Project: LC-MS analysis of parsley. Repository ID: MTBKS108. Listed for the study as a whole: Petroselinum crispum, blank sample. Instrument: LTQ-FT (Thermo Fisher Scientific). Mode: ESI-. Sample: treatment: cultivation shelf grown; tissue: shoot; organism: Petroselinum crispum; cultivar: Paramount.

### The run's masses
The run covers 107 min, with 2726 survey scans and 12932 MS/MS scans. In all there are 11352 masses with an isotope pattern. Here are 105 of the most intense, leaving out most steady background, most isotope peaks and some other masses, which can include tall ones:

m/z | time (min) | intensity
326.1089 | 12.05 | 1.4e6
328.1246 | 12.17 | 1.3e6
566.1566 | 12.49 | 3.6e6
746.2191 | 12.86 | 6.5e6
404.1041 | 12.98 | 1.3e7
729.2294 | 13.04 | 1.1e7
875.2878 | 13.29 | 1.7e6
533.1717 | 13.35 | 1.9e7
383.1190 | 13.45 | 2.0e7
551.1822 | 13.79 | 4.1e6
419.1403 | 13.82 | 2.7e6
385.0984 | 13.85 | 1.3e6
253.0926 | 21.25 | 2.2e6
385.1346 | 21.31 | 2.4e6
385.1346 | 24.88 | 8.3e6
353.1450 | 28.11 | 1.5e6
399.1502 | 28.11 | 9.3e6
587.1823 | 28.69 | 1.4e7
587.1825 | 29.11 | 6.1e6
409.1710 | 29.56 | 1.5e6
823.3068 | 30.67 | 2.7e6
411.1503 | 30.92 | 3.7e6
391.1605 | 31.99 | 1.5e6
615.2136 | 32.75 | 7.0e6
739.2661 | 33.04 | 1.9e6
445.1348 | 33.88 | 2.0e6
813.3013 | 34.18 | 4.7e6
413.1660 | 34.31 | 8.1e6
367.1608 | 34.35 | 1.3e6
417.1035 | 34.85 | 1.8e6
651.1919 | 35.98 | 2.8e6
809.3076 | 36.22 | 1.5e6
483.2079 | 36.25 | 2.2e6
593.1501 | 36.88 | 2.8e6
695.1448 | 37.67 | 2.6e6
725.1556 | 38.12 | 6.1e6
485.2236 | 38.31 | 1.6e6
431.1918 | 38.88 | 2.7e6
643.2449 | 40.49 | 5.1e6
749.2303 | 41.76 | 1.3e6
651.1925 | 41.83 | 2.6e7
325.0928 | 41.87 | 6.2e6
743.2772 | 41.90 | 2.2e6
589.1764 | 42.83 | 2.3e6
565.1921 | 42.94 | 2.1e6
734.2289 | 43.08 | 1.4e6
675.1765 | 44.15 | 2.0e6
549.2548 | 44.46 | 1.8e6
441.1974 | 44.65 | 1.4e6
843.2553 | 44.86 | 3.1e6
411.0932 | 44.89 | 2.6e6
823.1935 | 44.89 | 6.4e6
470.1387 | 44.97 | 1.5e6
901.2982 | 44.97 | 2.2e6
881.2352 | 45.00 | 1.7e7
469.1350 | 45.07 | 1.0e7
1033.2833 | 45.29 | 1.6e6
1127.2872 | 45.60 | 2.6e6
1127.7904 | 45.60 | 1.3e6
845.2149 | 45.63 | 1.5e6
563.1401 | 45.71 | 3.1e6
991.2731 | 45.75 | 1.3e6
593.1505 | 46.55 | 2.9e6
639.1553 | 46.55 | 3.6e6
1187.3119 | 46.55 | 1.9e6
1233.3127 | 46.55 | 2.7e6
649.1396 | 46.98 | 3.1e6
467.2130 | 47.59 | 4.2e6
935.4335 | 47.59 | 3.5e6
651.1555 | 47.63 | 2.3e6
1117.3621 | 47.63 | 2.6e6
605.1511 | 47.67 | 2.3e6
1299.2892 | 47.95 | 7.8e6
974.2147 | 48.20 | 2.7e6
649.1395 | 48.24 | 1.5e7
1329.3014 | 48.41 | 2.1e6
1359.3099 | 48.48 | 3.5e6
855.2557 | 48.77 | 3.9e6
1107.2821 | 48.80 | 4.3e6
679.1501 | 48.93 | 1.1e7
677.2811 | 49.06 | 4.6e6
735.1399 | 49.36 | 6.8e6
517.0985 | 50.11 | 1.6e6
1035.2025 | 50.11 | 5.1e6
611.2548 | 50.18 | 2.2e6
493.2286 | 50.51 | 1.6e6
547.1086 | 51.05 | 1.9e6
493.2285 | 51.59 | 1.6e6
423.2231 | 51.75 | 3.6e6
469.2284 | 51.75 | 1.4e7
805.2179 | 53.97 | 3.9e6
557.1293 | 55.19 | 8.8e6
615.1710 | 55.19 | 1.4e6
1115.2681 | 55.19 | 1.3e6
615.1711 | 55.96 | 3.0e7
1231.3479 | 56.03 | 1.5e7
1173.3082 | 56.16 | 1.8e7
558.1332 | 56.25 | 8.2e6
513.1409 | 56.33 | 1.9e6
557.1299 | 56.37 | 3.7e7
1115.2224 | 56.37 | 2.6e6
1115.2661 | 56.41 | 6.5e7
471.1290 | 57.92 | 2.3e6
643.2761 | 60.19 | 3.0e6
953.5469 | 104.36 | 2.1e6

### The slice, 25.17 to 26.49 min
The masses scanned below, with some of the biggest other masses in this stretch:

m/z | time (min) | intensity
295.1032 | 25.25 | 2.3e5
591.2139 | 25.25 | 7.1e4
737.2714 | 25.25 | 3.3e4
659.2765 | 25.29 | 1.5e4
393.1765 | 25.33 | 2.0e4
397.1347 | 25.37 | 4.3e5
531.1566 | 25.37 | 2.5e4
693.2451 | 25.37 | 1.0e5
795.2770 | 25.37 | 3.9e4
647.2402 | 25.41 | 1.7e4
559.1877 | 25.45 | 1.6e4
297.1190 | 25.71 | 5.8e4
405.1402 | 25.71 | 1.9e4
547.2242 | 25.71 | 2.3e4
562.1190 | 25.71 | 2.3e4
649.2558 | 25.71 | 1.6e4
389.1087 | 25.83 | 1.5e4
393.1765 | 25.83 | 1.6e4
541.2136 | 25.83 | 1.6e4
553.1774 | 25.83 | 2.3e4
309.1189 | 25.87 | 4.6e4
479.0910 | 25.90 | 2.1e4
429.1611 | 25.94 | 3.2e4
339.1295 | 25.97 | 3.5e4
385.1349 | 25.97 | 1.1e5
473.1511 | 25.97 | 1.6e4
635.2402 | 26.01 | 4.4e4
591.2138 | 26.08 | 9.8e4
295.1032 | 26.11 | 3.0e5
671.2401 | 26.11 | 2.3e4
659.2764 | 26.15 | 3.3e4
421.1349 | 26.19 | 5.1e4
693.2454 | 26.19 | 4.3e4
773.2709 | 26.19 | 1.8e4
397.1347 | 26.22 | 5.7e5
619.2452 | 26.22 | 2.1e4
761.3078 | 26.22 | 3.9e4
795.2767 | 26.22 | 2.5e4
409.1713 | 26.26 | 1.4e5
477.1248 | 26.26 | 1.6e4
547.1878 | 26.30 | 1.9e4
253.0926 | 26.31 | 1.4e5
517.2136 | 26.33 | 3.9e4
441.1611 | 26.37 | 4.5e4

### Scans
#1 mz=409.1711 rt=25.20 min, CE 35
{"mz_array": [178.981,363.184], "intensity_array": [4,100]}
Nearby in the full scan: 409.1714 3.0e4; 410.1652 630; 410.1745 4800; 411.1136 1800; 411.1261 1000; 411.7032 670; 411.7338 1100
Tentative composition C17H29O11-. A better scan would help confirm this. Much of the strong signal is not assigned to this ion.

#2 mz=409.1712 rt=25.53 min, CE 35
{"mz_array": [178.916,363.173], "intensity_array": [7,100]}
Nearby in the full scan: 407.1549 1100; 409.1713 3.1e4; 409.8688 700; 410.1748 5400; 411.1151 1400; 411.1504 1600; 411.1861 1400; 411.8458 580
Tentative composition C17H29O11-. A better scan would help confirm this. Much of the strong signal is not assigned to this ion.

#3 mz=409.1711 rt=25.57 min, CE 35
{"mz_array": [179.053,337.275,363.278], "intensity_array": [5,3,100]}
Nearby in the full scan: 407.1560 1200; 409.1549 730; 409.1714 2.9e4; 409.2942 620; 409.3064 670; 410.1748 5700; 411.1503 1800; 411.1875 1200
Tentative composition C17H29O11-. A better scan would help confirm this. Much of the strong signal is not assigned to this ion.

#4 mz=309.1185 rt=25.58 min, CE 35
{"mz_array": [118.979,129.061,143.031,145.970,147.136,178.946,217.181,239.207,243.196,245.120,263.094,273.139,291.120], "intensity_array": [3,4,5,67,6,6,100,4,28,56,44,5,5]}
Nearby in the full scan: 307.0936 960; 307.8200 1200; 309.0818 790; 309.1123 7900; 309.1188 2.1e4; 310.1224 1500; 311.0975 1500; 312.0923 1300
Tentative composition C12H21O9-. This ion alone may not settle the call. Much of the strong signal is not assigned to this ion.

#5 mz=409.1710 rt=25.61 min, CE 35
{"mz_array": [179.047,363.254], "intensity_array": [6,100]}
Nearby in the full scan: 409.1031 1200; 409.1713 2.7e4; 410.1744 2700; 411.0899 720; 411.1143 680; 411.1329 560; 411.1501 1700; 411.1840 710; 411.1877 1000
Tentative composition C17H29O11-. A better scan would help confirm this. Much of the strong signal is not assigned to this ion.

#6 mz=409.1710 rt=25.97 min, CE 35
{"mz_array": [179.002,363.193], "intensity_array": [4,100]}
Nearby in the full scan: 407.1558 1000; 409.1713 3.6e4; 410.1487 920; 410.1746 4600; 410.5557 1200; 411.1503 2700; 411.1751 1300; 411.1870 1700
Ion formula C17H29O11-; adduct and structure open. This ion alone may not settle the call. Much of the strong signal is not assigned to this ion.

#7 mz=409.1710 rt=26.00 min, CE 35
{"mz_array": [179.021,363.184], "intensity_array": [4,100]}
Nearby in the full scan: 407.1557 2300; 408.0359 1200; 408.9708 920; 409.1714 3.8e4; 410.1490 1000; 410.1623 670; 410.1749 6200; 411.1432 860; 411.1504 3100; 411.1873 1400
Ion formula C17H29O11-; adduct and structure open. This ion alone may not settle the call. Much of the strong signal is not assigned to this ion.

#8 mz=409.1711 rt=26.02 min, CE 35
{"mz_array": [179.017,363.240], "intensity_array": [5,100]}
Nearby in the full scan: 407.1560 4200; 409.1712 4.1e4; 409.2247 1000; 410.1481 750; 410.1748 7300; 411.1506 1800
Ion formula C17H29O11-; adduct and structure open. This ion alone may not settle the call. Much of the strong signal is not assigned to this ion.

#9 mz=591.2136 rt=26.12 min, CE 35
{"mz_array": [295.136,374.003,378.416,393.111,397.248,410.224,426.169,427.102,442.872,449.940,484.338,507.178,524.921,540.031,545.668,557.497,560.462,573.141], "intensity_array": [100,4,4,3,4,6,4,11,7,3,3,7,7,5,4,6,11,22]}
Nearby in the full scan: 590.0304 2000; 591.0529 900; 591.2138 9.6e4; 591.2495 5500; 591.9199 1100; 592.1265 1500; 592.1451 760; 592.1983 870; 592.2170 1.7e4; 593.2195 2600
Candidate ion formulas, none certain: C33H33F2N2O4S- 0.29.

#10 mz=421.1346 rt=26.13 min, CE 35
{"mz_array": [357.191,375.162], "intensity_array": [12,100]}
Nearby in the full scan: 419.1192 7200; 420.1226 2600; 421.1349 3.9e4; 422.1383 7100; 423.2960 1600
Ion formula C17H25O12-; adduct and structure open. A better scan would help confirm this. Much of the strong signal is not assigned to this ion.

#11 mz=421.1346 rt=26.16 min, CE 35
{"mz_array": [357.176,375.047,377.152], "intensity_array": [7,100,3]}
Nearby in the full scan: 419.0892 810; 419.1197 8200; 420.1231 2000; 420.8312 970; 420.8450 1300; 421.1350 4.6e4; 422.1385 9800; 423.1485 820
Ion formula C17H25O12-; adduct and structure open. A better scan would help confirm this. Much of the strong signal is not assigned to this ion.

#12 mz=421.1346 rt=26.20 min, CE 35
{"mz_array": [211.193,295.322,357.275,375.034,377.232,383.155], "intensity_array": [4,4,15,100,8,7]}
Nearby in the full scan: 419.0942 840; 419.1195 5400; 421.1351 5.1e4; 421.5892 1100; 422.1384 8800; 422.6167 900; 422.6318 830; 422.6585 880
Ion formula C17H25O12-; adduct and structure open. A better scan would help confirm this. Much of the strong signal is not assigned to this ion.

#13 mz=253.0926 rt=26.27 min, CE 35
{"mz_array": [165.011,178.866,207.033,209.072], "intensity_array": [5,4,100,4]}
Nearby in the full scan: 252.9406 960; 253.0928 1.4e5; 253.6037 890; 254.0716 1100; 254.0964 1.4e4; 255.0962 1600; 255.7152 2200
Tentative composition C9H17O8-. Much of the strong signal is not assigned to this ion.

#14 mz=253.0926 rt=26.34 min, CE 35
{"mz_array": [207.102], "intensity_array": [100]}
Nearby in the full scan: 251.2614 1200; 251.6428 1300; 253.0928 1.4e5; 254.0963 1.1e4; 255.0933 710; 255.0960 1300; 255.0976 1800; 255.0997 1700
Tentative composition C9H17O8-. Much of the strong signal is not assigned to this ion.

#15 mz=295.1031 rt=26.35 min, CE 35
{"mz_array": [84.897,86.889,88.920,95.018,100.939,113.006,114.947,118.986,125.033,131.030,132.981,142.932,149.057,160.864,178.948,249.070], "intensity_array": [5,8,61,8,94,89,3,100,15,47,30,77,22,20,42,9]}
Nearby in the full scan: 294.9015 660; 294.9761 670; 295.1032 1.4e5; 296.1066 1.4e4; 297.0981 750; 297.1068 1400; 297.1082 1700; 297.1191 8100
Ion formula C11H19O9-; adduct and structure open. A better scan would help confirm this. Much of the strong signal is not assigned to this ion.

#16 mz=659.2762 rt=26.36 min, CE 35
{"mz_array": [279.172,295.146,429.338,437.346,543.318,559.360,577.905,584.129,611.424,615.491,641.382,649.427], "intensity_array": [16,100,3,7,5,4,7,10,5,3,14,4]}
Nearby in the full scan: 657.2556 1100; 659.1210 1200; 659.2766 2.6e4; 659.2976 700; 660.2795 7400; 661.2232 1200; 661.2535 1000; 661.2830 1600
Candidate ion formulas, none certain: C40H39N2O7- 0.15.

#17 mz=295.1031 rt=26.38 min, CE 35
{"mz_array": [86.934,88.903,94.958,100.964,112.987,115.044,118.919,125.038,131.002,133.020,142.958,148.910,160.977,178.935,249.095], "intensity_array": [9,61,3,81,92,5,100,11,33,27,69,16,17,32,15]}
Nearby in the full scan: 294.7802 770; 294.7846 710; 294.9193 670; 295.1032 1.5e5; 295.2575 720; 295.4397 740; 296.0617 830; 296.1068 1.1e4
Ion formula C11H19O9-; adduct and structure open. A better scan would help confirm this. Much of the strong signal is not assigned to this ion.

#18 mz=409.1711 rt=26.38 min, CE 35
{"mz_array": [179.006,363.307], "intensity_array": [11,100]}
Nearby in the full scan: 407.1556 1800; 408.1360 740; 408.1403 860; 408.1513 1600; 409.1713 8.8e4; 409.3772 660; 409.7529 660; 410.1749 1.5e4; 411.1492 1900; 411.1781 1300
Ion formula C17H29O11-; adduct and structure open. A better scan would help confirm this. Much of the strong signal is not assigned to this ion.

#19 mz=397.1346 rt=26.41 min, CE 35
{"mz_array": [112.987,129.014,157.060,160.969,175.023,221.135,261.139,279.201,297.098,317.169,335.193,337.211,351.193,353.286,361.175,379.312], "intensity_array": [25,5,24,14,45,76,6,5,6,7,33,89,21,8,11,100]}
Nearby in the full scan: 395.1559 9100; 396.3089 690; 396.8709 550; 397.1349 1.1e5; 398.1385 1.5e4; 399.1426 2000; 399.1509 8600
Tentative composition C15H25O12-. Much of the strong signal is not assigned to this ion.

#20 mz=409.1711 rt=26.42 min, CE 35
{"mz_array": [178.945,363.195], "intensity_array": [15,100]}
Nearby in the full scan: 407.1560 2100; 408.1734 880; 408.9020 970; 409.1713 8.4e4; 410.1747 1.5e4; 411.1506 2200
Tentative composition C17H29O11-. A better scan would help confirm this. Much of the strong signal is not assigned to this ion.

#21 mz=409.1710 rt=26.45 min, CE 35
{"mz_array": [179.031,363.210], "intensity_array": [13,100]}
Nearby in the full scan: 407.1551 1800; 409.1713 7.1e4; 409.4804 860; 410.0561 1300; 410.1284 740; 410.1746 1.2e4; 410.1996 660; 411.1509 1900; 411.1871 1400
Tentative composition C17H29O11-. A better scan would help confirm this. Much of the strong signal is not assigned to this ion.

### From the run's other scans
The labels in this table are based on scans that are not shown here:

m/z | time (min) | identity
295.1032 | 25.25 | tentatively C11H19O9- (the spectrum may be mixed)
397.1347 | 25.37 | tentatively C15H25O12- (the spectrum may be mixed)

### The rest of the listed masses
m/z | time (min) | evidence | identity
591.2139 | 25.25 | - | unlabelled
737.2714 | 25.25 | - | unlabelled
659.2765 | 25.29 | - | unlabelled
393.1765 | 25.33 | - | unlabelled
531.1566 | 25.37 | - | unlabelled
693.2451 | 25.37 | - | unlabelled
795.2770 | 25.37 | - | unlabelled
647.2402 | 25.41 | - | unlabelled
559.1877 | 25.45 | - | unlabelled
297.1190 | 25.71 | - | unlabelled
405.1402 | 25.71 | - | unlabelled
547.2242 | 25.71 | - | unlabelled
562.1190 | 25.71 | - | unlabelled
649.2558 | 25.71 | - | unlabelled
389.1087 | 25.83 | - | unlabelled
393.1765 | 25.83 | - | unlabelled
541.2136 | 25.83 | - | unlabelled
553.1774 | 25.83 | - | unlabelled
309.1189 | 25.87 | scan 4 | tentatively C12H21O9- (the spectrum may be mixed)
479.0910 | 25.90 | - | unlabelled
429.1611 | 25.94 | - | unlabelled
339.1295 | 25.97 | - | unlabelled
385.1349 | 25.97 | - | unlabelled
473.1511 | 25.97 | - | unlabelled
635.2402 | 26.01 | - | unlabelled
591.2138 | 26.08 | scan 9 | unlabelled
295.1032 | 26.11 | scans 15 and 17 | probably C11H19O9- (the spectrum may be mixed)
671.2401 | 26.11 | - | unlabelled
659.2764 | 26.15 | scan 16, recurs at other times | unlabelled (perhaps background, or a peak's tail)
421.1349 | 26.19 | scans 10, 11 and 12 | probably C17H25O12- (the spectrum may be mixed)
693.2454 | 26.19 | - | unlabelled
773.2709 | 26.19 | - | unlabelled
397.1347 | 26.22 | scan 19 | tentatively C15H25O12- (the spectrum may be mixed)
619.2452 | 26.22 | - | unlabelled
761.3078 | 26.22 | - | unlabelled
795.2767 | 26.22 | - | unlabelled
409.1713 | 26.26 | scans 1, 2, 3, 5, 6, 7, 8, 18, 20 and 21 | tentatively C17H29O11- (the spectrum may be mixed)
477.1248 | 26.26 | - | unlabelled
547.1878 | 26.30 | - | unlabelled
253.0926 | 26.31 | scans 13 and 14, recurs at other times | tentatively C9H17O8- (the spectrum may be mixed) (perhaps background, or a peak's tail)
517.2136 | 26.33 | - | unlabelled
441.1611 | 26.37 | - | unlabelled